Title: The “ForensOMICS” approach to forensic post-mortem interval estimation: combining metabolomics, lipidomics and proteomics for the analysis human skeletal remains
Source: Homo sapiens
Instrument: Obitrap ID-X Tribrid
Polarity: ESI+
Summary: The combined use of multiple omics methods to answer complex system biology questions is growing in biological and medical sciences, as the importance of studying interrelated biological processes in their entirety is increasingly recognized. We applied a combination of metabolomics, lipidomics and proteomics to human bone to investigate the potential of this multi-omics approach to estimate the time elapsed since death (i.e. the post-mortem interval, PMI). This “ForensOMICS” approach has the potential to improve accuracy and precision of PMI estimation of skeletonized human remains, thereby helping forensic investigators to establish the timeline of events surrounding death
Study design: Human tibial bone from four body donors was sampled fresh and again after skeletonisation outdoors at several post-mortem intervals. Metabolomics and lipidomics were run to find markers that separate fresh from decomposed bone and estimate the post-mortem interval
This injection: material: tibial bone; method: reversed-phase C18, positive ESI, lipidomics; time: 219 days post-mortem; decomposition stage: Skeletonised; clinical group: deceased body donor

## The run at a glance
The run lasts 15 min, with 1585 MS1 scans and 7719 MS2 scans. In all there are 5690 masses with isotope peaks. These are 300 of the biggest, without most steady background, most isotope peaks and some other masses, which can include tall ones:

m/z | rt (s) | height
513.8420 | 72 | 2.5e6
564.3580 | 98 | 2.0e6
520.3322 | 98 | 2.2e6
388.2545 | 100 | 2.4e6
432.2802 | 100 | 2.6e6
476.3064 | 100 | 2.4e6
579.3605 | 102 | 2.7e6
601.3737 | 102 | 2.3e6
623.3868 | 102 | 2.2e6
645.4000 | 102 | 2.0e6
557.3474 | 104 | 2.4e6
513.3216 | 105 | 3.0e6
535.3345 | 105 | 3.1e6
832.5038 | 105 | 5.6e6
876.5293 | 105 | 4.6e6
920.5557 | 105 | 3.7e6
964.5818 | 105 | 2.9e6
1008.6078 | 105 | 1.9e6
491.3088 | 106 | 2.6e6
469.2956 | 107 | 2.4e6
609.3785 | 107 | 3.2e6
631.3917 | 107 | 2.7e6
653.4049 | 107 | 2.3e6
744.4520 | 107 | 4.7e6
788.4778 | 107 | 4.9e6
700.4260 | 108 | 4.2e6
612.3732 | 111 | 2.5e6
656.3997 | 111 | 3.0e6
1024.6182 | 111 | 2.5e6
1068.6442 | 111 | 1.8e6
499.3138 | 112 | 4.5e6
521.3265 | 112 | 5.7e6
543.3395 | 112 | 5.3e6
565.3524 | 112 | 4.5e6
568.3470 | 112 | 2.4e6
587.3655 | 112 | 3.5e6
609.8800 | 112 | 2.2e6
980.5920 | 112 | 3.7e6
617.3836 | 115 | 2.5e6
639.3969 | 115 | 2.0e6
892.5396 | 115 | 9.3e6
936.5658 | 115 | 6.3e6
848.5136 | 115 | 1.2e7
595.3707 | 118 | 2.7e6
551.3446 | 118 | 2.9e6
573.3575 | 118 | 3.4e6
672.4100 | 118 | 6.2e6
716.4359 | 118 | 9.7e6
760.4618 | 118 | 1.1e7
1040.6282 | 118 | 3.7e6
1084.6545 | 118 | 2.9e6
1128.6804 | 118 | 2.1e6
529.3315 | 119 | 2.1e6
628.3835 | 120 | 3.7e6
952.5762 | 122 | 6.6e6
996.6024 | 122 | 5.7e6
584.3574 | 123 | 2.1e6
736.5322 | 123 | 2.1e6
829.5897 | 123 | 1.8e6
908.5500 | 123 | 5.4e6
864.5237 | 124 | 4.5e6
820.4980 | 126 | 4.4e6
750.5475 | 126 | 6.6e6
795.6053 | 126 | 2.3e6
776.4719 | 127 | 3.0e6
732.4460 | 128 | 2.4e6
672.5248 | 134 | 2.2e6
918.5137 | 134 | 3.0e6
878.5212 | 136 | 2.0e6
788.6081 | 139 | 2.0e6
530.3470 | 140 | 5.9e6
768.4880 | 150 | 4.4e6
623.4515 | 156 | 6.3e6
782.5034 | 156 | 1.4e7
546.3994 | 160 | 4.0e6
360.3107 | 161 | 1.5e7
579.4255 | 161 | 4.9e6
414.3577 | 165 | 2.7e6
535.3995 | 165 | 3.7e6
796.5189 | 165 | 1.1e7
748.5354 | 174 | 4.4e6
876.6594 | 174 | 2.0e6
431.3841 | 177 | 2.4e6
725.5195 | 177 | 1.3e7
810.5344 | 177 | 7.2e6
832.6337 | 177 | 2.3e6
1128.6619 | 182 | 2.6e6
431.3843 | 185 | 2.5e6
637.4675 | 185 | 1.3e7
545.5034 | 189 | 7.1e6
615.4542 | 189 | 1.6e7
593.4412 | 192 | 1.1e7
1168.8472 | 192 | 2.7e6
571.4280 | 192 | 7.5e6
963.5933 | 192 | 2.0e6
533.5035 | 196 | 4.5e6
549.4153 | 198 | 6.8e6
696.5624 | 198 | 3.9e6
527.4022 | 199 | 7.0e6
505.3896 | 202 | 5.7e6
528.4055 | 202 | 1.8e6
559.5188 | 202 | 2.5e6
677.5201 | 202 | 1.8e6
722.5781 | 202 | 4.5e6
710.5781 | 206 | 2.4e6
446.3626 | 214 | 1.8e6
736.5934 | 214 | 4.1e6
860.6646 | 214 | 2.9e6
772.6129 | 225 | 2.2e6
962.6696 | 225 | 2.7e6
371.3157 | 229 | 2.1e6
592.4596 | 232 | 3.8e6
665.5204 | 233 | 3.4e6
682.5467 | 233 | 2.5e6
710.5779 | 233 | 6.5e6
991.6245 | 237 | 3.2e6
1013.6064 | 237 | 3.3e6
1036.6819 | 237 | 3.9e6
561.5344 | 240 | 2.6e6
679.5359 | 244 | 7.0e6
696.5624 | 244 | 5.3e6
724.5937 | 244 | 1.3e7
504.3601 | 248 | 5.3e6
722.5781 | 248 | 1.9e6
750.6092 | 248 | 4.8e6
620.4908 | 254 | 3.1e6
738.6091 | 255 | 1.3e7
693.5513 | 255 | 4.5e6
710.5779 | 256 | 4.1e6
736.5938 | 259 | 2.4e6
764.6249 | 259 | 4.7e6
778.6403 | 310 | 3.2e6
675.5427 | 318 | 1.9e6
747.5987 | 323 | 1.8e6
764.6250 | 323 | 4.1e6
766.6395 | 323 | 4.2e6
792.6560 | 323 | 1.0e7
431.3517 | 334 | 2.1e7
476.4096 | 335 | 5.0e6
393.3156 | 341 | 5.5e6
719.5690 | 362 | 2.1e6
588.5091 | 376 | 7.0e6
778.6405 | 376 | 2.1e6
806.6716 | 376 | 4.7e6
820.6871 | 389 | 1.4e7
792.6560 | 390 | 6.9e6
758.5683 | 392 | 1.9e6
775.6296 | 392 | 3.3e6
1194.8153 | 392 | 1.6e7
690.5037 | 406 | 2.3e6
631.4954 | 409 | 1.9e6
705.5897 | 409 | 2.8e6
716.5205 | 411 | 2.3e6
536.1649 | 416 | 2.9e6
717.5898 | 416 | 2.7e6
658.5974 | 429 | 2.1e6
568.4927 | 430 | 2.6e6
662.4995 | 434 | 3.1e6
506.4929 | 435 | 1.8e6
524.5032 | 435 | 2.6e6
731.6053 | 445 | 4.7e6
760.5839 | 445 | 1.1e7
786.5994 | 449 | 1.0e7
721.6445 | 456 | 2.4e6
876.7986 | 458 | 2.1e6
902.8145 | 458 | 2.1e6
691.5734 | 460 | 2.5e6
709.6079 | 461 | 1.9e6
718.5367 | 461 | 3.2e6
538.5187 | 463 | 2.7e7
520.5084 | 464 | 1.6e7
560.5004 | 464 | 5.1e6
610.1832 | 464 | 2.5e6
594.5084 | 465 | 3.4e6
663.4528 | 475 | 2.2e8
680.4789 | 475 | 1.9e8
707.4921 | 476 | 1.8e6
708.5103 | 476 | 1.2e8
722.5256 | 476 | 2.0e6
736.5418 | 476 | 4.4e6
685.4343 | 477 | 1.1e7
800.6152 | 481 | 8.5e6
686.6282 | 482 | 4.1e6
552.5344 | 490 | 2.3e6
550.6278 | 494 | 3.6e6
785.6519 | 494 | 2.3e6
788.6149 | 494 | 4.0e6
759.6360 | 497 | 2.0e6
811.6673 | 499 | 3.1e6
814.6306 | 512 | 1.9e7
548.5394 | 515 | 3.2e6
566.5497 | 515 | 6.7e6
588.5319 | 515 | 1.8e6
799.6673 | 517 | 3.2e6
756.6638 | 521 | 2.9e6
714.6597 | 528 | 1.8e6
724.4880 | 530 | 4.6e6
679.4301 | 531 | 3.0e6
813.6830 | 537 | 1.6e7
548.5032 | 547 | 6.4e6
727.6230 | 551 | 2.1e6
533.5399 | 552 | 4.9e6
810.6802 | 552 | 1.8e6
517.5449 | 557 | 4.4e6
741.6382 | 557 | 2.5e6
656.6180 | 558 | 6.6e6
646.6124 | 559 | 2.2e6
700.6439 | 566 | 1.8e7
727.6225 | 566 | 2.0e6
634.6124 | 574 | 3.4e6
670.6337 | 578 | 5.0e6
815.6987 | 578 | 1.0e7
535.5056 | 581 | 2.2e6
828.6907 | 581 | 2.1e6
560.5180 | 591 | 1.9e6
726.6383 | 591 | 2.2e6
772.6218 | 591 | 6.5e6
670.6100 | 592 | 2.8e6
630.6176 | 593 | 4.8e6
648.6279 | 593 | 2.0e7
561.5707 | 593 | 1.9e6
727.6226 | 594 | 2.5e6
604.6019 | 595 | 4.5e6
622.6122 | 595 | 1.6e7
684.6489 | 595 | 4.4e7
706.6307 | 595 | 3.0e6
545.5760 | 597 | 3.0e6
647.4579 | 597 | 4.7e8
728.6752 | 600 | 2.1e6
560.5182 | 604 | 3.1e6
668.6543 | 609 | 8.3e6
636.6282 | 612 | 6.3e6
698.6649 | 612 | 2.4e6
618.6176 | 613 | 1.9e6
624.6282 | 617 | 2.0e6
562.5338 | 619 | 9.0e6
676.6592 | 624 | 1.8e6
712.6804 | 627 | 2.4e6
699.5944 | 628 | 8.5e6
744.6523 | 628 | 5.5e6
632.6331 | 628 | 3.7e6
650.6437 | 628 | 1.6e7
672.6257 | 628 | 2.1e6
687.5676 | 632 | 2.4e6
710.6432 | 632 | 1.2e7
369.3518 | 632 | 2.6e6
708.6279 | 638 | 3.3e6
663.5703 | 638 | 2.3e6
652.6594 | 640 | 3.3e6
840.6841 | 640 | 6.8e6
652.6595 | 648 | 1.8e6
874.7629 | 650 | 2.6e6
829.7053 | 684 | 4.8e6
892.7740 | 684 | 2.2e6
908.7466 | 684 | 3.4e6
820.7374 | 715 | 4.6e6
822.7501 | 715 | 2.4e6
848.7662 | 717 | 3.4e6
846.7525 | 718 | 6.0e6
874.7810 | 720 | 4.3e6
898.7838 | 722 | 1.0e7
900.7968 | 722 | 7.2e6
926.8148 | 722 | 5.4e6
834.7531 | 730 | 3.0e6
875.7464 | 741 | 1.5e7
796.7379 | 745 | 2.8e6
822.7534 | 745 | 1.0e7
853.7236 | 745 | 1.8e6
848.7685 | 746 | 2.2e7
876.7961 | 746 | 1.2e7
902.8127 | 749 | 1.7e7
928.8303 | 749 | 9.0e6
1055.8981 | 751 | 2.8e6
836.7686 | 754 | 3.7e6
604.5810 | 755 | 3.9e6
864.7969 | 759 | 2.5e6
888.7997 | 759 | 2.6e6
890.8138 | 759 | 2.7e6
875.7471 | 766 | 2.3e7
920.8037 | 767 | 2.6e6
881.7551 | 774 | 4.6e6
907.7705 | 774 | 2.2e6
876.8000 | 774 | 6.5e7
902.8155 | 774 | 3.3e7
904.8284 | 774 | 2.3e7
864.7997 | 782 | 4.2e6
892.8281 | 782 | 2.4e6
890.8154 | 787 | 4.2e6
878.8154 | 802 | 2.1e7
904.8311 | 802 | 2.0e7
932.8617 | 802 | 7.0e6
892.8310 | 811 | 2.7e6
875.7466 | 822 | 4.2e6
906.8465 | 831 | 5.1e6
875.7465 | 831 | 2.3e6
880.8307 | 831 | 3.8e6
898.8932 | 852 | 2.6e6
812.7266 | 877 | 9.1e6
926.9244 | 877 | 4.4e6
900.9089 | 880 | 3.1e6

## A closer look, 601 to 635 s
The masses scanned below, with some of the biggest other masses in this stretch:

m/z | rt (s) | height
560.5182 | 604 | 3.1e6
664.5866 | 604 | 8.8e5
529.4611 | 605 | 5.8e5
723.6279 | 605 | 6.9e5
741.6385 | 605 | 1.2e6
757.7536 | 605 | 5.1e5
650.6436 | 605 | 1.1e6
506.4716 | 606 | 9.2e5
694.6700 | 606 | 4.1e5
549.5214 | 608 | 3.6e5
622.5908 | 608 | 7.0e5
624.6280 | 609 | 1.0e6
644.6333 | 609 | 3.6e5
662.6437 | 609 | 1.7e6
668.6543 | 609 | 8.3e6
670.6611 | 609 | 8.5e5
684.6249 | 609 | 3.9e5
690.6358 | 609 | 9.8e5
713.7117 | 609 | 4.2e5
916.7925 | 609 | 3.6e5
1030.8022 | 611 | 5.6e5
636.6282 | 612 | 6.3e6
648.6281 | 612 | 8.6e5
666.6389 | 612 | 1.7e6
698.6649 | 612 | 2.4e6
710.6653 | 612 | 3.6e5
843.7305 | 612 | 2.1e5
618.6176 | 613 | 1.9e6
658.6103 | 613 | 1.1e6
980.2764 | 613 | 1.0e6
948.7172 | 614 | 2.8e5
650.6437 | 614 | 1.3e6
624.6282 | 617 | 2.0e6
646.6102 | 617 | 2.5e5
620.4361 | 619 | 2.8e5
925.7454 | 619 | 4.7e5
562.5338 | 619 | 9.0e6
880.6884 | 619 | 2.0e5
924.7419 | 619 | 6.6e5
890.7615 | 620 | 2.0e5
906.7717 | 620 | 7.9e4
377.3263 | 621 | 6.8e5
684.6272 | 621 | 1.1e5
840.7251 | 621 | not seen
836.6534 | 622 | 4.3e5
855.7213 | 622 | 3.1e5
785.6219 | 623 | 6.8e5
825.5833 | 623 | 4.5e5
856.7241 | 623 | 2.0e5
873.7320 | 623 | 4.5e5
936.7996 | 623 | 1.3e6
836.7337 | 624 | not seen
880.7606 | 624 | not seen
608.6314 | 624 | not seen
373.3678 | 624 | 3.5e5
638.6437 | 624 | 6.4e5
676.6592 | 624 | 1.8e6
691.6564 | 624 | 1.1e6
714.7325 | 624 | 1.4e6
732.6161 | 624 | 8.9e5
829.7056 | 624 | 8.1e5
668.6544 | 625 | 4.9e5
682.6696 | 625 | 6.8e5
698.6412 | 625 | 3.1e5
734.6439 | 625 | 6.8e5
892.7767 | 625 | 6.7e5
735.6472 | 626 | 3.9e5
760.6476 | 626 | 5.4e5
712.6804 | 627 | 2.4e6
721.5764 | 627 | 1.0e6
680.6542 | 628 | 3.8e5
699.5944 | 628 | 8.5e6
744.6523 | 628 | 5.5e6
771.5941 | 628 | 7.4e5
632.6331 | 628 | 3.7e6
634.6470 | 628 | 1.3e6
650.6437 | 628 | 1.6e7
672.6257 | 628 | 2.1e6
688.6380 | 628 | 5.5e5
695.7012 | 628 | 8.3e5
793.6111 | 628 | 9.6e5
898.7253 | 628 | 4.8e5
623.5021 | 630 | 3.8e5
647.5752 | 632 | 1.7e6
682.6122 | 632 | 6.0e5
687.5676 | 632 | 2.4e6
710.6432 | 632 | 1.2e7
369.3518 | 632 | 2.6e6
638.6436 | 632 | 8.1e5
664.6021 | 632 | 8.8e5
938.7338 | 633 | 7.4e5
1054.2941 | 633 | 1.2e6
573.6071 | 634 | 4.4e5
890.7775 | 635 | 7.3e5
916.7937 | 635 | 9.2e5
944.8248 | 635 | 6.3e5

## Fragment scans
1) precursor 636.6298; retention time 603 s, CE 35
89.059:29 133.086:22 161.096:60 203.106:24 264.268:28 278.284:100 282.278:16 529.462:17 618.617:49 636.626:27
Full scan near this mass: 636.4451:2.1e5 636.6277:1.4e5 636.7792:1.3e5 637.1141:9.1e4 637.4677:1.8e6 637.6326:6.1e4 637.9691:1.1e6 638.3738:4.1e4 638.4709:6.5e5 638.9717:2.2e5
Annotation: C41H82NO3+; most likely C41H81NO3 as [M+H]+. No structure assigned. Class: Sphingolipids.
Peaks:
m/z 636.626 C41H82NO3+ precursor
m/z 618.617 C41H80NO2+ (loss of H2O)
m/z 282.278 C18H36NO+
m/z 278.284 C19H36N+
m/z 264.268 C18H34N+
m/z 161.096 C11H13O+

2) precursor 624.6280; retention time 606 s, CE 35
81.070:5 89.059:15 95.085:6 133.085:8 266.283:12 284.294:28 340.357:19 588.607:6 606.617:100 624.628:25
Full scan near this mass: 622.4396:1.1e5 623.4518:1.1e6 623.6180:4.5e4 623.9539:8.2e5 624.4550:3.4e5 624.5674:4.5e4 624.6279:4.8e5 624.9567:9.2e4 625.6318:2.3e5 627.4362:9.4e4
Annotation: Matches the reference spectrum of Cer 40:0;O2: C40H81NO3, ion [M+H]+. Compound class: ceramide.
Peaks:
m/z 624.628 C40H82NO3+ precursor
m/z 606.617 C40H80NO2+ (loss of H2O)
m/z 588.607 C40H78NO+ (loss of 2 H2O)
m/z 340.357 C22H46NO+
m/z 284.294 C18H38NO+
m/z 266.283 C18H36N+
m/z 95.085 C7H11+

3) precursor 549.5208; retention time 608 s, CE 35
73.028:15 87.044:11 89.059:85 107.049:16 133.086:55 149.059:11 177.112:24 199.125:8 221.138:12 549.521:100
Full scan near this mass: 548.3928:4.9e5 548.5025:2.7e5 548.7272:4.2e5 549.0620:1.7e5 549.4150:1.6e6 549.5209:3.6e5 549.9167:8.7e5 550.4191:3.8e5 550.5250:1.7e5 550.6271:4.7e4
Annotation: Small ions: 107.049 C7H7O+, 89.059 C4H9O2+, 87.044 C4H7O2+, 73.028 C3H5O2+. No formula scored well. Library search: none. The spectrum may be mixed.

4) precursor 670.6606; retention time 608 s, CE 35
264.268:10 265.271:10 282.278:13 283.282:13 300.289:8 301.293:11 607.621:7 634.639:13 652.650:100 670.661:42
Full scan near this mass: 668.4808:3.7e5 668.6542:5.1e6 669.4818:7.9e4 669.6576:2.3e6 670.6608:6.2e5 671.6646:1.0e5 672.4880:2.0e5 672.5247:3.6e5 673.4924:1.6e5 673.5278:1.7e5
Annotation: Tentative composition C42H86NO4+. The selected precursor is its M+2 isotope peak.

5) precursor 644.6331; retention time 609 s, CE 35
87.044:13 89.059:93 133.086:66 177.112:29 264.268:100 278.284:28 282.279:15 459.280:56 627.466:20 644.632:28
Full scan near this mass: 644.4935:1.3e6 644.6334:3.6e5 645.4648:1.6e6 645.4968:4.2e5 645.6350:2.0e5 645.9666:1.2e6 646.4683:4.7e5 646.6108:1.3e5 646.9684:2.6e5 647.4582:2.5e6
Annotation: C43H82NO2+; most likely C43H83NO3 as [M+H-H2O]+. No structure assigned. The call may need more than this one scan. The spectrum may be mixed.
Peaks:
m/z 644.632 C43H82NO2+ precursor
m/z 282.279 C18H36NO+
m/z 278.284 C19H36N+
m/z 264.268 C18H34N+
m/z 87.044 C4H7O2+

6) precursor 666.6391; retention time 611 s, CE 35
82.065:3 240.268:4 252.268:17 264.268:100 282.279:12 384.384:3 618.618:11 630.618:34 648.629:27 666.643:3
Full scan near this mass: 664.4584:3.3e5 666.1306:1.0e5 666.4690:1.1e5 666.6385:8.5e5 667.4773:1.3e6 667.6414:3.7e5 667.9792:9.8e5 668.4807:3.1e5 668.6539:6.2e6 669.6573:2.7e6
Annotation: Level 3: C42H83NO4 | [M+H]+ | Cer 42:1;O3 or isomer. (ceramide).
Peaks:
m/z 666.643 C42H84NO4+ precursor
m/z 648.629 C42H82NO3+ (loss of H2O)
m/z 630.618 C42H80NO2+ (loss of 2 H2O)
m/z 618.618 C41H80NO2+ (loss of CH4O2)
m/z 282.279 C18H36NO+
m/z 264.268 C18H34N+
m/z 252.268 C17H34N+

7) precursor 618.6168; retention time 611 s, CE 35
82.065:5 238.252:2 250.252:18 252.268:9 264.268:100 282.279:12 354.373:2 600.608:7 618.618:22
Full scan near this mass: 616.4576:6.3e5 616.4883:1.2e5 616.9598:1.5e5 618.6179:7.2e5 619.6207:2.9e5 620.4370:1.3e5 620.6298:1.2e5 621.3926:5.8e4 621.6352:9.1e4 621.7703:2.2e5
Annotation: Comes out with scan 6, which has this ion among its fragments, so it may be a piece broken off in the ion source. From this scan alone: Ion formula C41H80NO2+; adduct and structure open. Class: Sphingolipids.
Peaks:
m/z 618.618 C41H80NO2+ precursor
m/z 600.608 C41H78NO+ (loss of H2O)
m/z 282.279 C18H36NO+
m/z 264.268 C18H34N+
m/z 252.268 C17H34N+
m/z 250.252 C17H32N+
m/z 82.065 C5H8N+

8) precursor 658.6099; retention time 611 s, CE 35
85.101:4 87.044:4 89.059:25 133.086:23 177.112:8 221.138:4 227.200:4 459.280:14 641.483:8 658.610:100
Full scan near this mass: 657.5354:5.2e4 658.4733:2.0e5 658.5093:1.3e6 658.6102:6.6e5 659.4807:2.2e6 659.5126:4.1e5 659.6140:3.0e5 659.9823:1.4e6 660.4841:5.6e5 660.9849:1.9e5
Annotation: Elutes with scan 1, and together they fit one molecule, C41H81NO3, as [M+H]+ there and [M+Na]+ here. Lipid Cer 41:1;O2 (C41H81NO3, [M+Na]+); chains and positions are not fixed. This ion alone may not settle the call.
Peaks:
m/z 658.610 C41H81NNaO3+ precursor
m/z 227.200 C14H27O2+
m/z 87.044 C4H7O2+
m/z 85.101 C6H13+

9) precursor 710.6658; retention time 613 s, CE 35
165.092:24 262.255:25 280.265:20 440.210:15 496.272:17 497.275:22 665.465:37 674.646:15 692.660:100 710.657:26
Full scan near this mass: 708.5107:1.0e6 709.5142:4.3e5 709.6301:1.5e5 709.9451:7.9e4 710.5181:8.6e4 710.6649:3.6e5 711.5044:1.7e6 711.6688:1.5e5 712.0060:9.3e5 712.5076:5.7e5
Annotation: No formula scored well. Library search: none.

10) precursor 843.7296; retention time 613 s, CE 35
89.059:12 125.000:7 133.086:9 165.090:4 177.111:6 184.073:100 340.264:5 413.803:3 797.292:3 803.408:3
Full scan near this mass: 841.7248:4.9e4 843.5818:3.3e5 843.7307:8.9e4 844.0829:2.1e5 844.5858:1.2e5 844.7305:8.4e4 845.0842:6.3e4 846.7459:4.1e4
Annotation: Lipid SM 44:1;O2 (C49H99N2O6P, [M+H]+); chains and positions are not fixed.
Peaks:
m/z 340.264 C23H34NO+
m/z 184.073 C5H15NO4P+
m/z 165.090 C10H13O2+
m/z 125.000 C2H6O4P+

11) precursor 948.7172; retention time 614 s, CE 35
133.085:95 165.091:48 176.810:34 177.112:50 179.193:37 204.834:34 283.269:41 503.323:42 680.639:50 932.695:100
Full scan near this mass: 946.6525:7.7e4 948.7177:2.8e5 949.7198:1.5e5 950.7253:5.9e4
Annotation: Small ions: 165.091 C10H13O2+. No formula scored well. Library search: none.

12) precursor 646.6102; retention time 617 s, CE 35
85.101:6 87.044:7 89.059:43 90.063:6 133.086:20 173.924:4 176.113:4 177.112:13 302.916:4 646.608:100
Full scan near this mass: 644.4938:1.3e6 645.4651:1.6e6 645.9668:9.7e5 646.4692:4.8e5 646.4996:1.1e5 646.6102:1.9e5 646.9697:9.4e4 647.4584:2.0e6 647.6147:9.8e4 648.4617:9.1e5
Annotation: Lipid Cer 40:0;O2 (C40H81NO3, [M+Na]+); chains and positions are not fixed. This ion alone may not settle the call.
Peaks:
m/z 646.608 C40H81NNaO3+ precursor
m/z 87.044 C4H7O2+
m/z 85.101 C6H13+

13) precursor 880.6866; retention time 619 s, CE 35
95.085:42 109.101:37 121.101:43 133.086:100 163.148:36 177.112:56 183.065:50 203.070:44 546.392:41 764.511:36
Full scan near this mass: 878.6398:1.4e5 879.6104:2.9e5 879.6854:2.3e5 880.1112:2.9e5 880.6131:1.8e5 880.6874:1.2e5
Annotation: Small ions: 163.148 C12H19+, 121.101 C9H13+, 109.101 C8H13+, 95.085 C7H11+. No formula scored well. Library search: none. The spectrum may be mixed.

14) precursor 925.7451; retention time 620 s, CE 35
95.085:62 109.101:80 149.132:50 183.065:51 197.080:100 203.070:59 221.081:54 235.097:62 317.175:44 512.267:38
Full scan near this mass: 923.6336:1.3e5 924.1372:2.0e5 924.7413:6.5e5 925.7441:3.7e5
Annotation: Small ions: 149.132 C11H17+, 109.101 C8H13+, 95.085 C7H11+. No formula scored well. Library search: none.

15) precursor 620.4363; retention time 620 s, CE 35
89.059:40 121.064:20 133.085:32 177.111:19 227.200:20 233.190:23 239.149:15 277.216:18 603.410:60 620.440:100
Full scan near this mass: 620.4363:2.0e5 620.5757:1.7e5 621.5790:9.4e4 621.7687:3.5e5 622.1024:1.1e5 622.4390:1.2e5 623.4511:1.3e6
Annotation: C32H62NO10+; most likely C32H58O10 as [M+NH4]+. No structure assigned.
Possible structures for C32H58O10 [M+NH4]+ (probability):
Igepal CA, CC(C)(C)CC(C)(C)c1ccc(OCCOCCOCCOCCOCCOCCOCCOCCOCCO)cc1, p=29%
CCCCCCCCc1ccc(OCCOCCOCCOCCOCCOCCOCCOCCOCCO)cc1, p=17%
CCCCCCCCc1ccccc1OCCOCCOCCOCCOCCOCCOCCOCCOCCO, p=3%
none of these, p=51%
Peaks:
m/z 620.440 C32H62NO10+ precursor
m/z 603.410 C32H59O10+ (loss of NH3)
m/z 277.216 C18H29O2+
m/z 239.149 C10H23O6+
m/z 233.190 C16H25O+
m/z 227.200 C14H27O2+
m/z 177.111 C8H17O4+
m/z 121.064 C8H9O+
m/z 89.059 C4H9O2+

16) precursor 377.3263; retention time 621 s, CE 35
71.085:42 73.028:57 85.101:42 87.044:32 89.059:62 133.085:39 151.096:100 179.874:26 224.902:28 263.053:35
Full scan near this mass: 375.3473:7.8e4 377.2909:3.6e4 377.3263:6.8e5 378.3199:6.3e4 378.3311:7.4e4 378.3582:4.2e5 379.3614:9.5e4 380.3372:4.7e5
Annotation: Small ions: 151.096 C6H15O4+, 89.059 C4H9O2+, 87.044 C4H7O2+, 85.101 C6H13+, 73.028 C3H5O2+, 71.085 C5H11+. Formula candidates: C21H45O5+, score 0.30. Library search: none.

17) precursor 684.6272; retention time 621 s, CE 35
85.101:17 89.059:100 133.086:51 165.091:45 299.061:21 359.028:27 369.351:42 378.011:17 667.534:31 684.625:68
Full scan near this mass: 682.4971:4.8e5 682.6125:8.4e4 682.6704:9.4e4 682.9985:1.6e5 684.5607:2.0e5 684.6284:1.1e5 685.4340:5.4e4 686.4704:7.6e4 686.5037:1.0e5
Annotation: Tentatively the lipid Cer 43:2;O2 (C43H83NO3, [M+Na]+). This ion alone may not settle the call. The spectrum may be mixed.
Peaks:
m/z 684.625 C43H83NNaO3+ precursor
m/z 369.351 C27H45+
m/z 165.091 C10H13O2+
m/z 85.101 C6H13+

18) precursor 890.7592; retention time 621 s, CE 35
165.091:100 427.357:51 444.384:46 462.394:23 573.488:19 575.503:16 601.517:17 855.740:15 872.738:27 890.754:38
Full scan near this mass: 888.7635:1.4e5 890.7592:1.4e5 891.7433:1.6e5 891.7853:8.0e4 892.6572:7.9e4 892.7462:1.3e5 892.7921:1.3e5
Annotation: Tentative composition C55H102NO7+. The selected precursor is its M+2 isotope peak.

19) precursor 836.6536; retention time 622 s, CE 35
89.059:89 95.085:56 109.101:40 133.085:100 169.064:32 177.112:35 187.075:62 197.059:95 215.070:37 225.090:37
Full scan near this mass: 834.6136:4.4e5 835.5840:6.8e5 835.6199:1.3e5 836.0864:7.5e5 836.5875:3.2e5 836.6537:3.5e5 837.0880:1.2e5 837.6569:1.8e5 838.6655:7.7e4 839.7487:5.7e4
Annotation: Small ions: 109.101 C8H13+, 95.085 C7H11+, 89.059 C4H9O2+. No formula scored well. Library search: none. The spectrum may be mixed.

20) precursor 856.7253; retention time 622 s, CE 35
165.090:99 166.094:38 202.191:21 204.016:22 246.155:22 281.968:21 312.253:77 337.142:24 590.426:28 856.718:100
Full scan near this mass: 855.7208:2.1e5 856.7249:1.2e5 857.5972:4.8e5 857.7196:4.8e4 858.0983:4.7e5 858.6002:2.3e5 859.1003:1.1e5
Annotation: Tentative composition C50H98NO9+. This scan alone may not settle the call.

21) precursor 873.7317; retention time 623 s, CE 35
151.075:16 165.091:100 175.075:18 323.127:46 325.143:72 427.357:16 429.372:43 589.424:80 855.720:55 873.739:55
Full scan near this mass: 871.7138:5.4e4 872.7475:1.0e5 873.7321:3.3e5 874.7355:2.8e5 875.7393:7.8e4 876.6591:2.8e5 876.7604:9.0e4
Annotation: Mass differences fit H2O to 855.720. Small ions: 165.091 C10H13O2+, 151.075 C9H11O2+. No formula scored well. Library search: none.

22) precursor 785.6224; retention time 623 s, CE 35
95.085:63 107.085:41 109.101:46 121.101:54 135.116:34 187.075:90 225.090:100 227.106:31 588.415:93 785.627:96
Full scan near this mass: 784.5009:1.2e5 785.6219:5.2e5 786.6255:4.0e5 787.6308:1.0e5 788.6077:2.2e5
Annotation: Small ions: 135.116 C10H15+, 121.101 C9H13+, 109.101 C8H13+, 107.085 C8H11+, 95.085 C7H11+. No formula scored well. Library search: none.

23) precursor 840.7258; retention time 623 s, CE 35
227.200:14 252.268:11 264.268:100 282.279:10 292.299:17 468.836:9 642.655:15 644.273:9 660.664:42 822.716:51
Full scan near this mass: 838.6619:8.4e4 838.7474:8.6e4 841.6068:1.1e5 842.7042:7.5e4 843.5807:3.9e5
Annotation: Level 3: HexCer 18:1;O2/26:0 | C50H97NO8 | [M+H]+.
Peaks:
m/z 822.716 C50H96NO7+ (loss of H2O)
m/z 660.664 C44H86NO2+
m/z 292.299 C20H38N+
m/z 282.279 C18H36NO+
m/z 264.268 C18H34N+
m/z 252.268 C17H34N+
m/z 227.200 C14H27O2+

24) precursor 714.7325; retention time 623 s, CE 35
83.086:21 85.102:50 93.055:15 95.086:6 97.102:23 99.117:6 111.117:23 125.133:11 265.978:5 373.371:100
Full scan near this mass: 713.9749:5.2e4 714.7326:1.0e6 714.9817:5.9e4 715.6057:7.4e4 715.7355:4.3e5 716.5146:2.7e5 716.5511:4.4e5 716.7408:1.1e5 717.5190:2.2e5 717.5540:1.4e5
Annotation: Small ions: 99.117 C7H15+, 95.086 C7H11+. No formula scored well. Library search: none.

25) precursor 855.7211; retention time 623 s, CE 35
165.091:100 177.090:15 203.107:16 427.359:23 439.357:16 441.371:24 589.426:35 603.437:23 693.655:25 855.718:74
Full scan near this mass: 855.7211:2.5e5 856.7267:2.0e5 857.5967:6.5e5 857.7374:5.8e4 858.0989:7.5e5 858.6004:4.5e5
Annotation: Small ions: 165.091 C10H13O2+. No formula scored well. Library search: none.

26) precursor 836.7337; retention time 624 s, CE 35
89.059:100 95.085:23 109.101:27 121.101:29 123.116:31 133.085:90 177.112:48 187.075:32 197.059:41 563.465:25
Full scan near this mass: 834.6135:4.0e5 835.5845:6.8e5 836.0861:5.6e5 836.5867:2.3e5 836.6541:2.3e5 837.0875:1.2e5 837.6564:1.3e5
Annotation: Tentative composition C51H98NO7+.
Peaks:
m/z 563.465 C35H63O5+
m/z 197.059 C13H9O2+
m/z 187.075 C12H11O2+
m/z 123.116 C9H15+
m/z 121.101 C9H13+
m/z 109.101 C8H13+
m/z 95.085 C7H11+

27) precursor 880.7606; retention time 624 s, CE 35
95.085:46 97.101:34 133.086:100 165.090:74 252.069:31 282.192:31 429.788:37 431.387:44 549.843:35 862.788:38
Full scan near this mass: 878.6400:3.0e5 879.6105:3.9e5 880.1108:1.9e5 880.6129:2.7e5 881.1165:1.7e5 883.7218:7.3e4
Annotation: C53H102NO8+; most likely C53H98O8 as [M+NH4]+. No structure assigned. Class: Glycerolipids. This scan alone may not settle the call.
Peaks:
m/z 431.387 C29H51O2+
m/z 165.090 C10H13O2+
m/z 97.101 C7H13+
m/z 95.085 C7H11+

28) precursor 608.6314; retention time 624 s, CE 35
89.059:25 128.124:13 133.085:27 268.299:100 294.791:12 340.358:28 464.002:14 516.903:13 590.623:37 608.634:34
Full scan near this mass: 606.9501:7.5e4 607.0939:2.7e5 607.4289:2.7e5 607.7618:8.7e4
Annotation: C40H82NO2+; most likely C40H81NO2 as [M+H]+. No structure assigned. Class: Fatty Acyls. This scan alone may not settle the call.
Peaks:
m/z 608.634 C40H82NO2+ precursor
m/z 590.623 C40H80NO+ (loss of H2O)
m/z 268.299 C18H38N+

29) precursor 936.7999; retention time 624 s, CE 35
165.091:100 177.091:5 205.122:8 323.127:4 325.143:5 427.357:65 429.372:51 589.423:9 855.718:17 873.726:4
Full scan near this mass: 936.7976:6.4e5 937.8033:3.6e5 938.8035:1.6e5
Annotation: Tentative composition C60H106NO6+.
Peaks:
m/z 855.718 C58H95O4+
m/z 429.372 C29H49O2+
m/z 427.357 C29H47O2+
m/z 325.143 C20H21O4+
m/z 323.127 C20H19O4+
m/z 205.122 C13H17O2+
m/z 177.091 C11H13O2+
m/z 165.091 C10H13O2+

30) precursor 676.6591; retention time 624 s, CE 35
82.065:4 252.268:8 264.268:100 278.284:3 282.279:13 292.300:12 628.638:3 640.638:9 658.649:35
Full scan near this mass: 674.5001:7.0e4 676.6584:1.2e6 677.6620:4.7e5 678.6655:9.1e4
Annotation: Lipid: Cer 18:1;O2/26:1 (C44H85NO3, [M+H]+).
Peaks:
m/z 658.649 C44H84NO2+ (loss of H2O)
m/z 640.638 C44H82NO+ (loss of 2 H2O)
m/z 292.300 C20H38N+
m/z 282.279 C18H36NO+
m/z 264.268 C18H34N+
m/z 252.268 C17H34N+

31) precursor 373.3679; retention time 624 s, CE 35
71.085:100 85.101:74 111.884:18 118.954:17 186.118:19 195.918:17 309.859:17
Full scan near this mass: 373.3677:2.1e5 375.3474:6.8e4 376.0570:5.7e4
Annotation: C23H49O3+; most likely C23H48O3 as [M+H]+. No structure assigned. This scan alone may not settle the call.
Peaks:
m/z 85.101 C6H13+
m/z 71.085 C5H11+

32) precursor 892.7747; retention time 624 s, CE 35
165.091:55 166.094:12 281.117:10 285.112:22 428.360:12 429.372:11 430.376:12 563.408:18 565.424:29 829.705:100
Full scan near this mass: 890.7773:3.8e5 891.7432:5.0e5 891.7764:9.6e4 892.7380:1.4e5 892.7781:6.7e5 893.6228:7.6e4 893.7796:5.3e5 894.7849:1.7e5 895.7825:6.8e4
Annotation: Small ions: 165.091 C10H13O2+. No formula scored well. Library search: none.

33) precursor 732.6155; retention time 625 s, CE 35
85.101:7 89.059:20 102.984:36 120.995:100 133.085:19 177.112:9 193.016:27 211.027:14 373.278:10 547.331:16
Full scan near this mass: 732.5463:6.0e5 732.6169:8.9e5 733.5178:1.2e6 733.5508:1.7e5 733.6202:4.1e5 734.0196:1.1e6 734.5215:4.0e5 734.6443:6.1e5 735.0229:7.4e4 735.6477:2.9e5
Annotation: Tentative composition C42H86NO6S+.
Possible structures for C42H82O6S [M+NH4]+ (probability):
octadecyl 3-(3-octadecoxy-3-oxopropyl)sulfonylpropanoate, CCCCCCCCCCCCCCCCCCOC(=O)CCS(=O)(=O)CCC(=O)OCCCCCCCCCCCCCCCCCC, p=23%
none of these, p=77%
Peaks:
m/z 211.027 C6H11O6S+
m/z 193.016 C6H9O5S+
m/z 120.995 C3H5O3S+
m/z 102.984 C3H3O2S+
m/z 85.101 C6H13+

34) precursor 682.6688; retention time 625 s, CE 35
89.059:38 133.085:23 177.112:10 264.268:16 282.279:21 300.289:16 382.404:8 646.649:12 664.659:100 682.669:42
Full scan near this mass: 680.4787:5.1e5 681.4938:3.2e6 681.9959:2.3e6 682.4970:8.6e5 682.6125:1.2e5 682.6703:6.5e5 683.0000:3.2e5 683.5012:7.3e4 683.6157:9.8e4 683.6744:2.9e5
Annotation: C43H88NO4+; most likely C43H87NO4 as [M+H]+. No structure assigned. Class: Sphingolipids. The spectrum may be mixed.
Peaks:
m/z 682.669 C43H88NO4+ precursor
m/z 664.659 C43H86NO3+ (loss of H2O)
m/z 646.649 C43H84NO2+ (loss of 2 H2O)
m/z 382.404 C25H52NO+
m/z 300.289 C18H38NO2+
m/z 282.279 C18H36NO+
m/z 264.268 C18H34N+

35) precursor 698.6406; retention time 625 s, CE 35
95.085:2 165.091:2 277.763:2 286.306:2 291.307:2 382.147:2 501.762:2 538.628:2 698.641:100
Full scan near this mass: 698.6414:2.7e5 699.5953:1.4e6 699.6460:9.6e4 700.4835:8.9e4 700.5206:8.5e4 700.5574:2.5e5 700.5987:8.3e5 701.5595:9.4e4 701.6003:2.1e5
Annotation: Appears at about the same time as scan 30, and together they fit one molecule, C44H85NO3, as [M+H]+ there and [M+Na]+ here. So this ion is probably C44H85NNaO3+.

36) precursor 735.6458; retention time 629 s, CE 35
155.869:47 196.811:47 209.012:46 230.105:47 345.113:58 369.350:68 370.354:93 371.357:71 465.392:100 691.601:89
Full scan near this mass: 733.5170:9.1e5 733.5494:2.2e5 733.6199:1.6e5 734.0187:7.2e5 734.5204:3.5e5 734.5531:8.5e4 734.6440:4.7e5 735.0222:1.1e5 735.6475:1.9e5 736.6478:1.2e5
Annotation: Tentative composition C49H84NO3+. The selected precursor is its M+1 isotope peak.

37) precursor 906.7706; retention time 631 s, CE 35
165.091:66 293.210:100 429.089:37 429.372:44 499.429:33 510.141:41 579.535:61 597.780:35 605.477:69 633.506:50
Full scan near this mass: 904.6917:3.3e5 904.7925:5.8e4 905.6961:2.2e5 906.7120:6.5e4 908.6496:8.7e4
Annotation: Tentative composition C55H104NO8+.
Peaks:
m/z 633.506 C39H69O6+
m/z 605.477 C37H65O6+
m/z 579.535 C37H71O4+
m/z 429.372 C29H49O2+
m/z 293.210 C18H29O3+
m/z 165.091 C10H13O2+

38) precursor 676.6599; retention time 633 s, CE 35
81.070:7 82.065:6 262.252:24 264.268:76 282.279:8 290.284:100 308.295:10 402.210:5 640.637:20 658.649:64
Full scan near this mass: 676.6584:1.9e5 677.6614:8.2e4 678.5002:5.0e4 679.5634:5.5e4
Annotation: [M+H]+ of Cer 44:2;O2, C44H85NO3 (rule-based lipid annotation).
Peaks:
m/z 658.649 C44H84NO2+ (loss of H2O)
m/z 640.637 C44H82NO+ (loss of 2 H2O)
m/z 308.295 C20H38NO+
m/z 290.284 C20H36N+
m/z 282.279 C18H36NO+
m/z 264.268 C18H34N+
m/z 262.252 C18H32N+
m/z 82.065 C5H8N+
m/z 81.070 C6H9+

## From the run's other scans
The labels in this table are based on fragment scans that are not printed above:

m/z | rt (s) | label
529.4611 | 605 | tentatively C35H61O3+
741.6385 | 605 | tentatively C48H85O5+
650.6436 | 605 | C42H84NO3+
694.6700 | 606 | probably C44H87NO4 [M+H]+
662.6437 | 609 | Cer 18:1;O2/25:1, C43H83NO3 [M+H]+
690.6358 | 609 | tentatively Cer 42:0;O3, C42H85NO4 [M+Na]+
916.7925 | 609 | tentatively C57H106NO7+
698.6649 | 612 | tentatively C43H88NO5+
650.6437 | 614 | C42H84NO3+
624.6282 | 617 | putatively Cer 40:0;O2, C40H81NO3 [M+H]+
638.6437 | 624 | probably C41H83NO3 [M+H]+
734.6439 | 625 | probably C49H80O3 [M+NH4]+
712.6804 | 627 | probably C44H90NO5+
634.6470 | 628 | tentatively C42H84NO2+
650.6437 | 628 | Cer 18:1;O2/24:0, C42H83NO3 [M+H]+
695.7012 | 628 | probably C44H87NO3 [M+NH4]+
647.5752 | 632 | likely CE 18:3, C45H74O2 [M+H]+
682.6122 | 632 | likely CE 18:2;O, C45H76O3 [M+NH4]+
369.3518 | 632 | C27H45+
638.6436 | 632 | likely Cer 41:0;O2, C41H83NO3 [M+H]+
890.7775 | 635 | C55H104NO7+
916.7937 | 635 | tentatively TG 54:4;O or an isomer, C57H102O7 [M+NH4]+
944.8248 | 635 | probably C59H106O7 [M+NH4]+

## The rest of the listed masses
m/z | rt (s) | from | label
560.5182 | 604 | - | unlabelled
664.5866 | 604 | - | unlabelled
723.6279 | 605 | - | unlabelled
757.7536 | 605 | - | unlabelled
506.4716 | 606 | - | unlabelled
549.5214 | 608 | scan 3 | unlabelled
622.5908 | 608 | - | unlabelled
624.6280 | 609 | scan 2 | putatively Cer 40:0;O2, C40H81NO3 [M+H]+
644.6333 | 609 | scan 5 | probably C43H83NO3 [M+H-H2O]+ (the spectrum may be mixed)
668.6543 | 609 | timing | probably [M+H]+ of the molecule that gives 690.6358 (tentatively Cer 42:0;O3)
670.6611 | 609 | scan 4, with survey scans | probably an isotope peak of 668.6543
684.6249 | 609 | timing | probably [M+Na]+ of the molecule that gives 662.6437 (Cer 18:1;O2/25:1)
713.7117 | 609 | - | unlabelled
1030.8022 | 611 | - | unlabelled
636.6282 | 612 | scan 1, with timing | probably [M+H]+ of the molecule that gives 658.6103 (likely Cer 41:1;O2)
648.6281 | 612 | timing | probably [M+H-H2O]+ of the molecule that gives 666.6389 (tentatively Cer 42:1;O3 or an isomer)
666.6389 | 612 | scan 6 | tentatively Cer 42:1;O3 or an isomer, C42H83NO4 [M+H]+
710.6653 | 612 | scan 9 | unlabelled
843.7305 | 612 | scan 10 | SM 44:1;O2, C49H99N2O6P [M+H]+
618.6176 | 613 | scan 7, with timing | C41H80NO2+, probably an in-source fragment of the molecule that gives 666.6389 (tentatively Cer 42:1;O3 or an isomer)
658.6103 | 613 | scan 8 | likely Cer 41:1;O2, C41H81NO3 [M+Na]+
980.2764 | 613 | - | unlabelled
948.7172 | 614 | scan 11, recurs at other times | unlabelled (perhaps background, or a peak's tail)
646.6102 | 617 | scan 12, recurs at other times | likely Cer 40:0;O2, C40H81NO3 [M+Na]+ (perhaps background, or a peak's tail)
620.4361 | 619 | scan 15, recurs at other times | probably C32H58O10 [M+NH4]+ (perhaps background, or a peak's tail)
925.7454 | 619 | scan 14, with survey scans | probably an isotope peak of 924.7419
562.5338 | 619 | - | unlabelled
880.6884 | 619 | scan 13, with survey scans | probably an isotope peak of 879.6859
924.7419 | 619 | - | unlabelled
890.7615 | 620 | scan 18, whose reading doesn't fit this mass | unlabelled
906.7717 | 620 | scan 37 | tentatively C55H104NO8+
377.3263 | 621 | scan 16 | unlabelled
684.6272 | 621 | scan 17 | tentatively Cer 43:2;O2, C43H83NO3 [M+Na]+ (the spectrum may be mixed)
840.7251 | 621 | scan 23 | HexCer 18:1;O2/26:0, C50H97NO8 [M+H]+ (not in the survey scan, so doubtful)
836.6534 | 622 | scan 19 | unlabelled
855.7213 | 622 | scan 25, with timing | probably an in-source fragment of the molecule that gives 936.7996 (tentatively C60H106NO6+)
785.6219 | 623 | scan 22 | unlabelled
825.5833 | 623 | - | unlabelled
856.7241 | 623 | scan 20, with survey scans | probably an isotope peak of 855.7213, and not the ion that its scan alone suggests
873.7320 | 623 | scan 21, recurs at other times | unlabelled (perhaps background, or a peak's tail)
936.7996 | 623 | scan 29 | tentatively C60H106NO6+
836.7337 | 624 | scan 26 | tentatively C51H98NO7+ (not in the survey scan, so doubtful)
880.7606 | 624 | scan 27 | probably C53H98O8 [M+NH4]+ (not in the survey scan, so doubtful)
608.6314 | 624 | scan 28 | probably C40H81NO2 [M+H]+ (not in the survey scan, so doubtful)
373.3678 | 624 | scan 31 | probably C23H48O3 [M+H]+
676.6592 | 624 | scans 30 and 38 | Cer 18:1;O2/26:1, C44H85NO3 [M+H]+
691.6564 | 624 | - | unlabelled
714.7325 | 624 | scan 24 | unlabelled
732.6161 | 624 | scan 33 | tentatively C42H86NO6S+
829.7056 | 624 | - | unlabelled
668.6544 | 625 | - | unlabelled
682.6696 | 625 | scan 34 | probably C43H87NO4 [M+H]+ (the spectrum may be mixed)
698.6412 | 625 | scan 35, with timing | probably [M+Na]+ of the molecule that gives 676.6592 (Cer 18:1;O2/26:1)
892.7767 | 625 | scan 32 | unlabelled
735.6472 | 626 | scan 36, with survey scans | probably an isotope peak of 734.6439
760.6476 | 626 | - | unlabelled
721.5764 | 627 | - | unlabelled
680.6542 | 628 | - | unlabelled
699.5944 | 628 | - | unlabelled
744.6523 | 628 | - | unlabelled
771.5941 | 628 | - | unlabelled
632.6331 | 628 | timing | probably [M+H-H2O]+ of the molecule that gives 650.6437 (Cer 18:1;O2/24:0)
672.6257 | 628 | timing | probably [M+Na]+ of the molecule that gives 650.6437 (Cer 18:1;O2/24:0)
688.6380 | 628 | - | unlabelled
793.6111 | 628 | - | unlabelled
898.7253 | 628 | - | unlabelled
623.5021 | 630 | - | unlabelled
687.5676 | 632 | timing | probably [M+Na]+ of the molecule that gives 682.6122 (likely CE 18:2;O)
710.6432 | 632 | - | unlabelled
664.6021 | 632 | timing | probably [M+NH4]+ of the molecule that gives 647.5752 (likely CE 18:3)
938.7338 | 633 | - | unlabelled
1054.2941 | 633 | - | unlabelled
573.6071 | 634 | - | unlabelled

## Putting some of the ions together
- At 609 s, 2 masses probably come from one molecule, Cer 18:1;O2/25:1 (C43H83NO3): 662.6437 [M+H]+ and 684.6249 [M+Na]+.
- At 609 s, 2 masses probably come from one molecule, tentatively Cer 42:0;O3 (C42H85NO4): 690.6358 [M+Na]+ and 668.6543 [M+H]+.
- At 612 s, 3 masses probably come from one molecule, tentatively Cer 42:1;O3 or an isomer (C42H83NO4): 666.6389 [M+H]+, 648.6281 [M+H-H2O]+ and 618.6176 fragment.
- At 613 s, 2 masses probably come from one molecule, likely Cer 41:1;O2 (C41H81NO3): 658.6103 [M+Na]+ and 636.6282 [M+H]+.
- At 624 s, 2 masses probably come from one molecule, Cer 18:1;O2/26:1 (C44H85NO3): 676.6592 [M+H]+ and 698.6412 [M+Na]+.
- At 628 s, 3 masses probably come from one molecule, Cer 18:1;O2/24:0 (C42H83NO3): 650.6437 [M+H]+, 672.6257 [M+Na]+ and 632.6331 [M+H-H2O]+.
- At 632 s, 2 masses probably come from one molecule, likely CE 18:3 (C45H74O2): 647.5752 [M+H]+ and 664.6021 [M+NH4]+.
- At 632 s, 2 masses probably come from one molecule, likely CE 18:2;O (C45H76O3): 682.6122 [M+NH4]+ and 687.5676 [M+Na]+.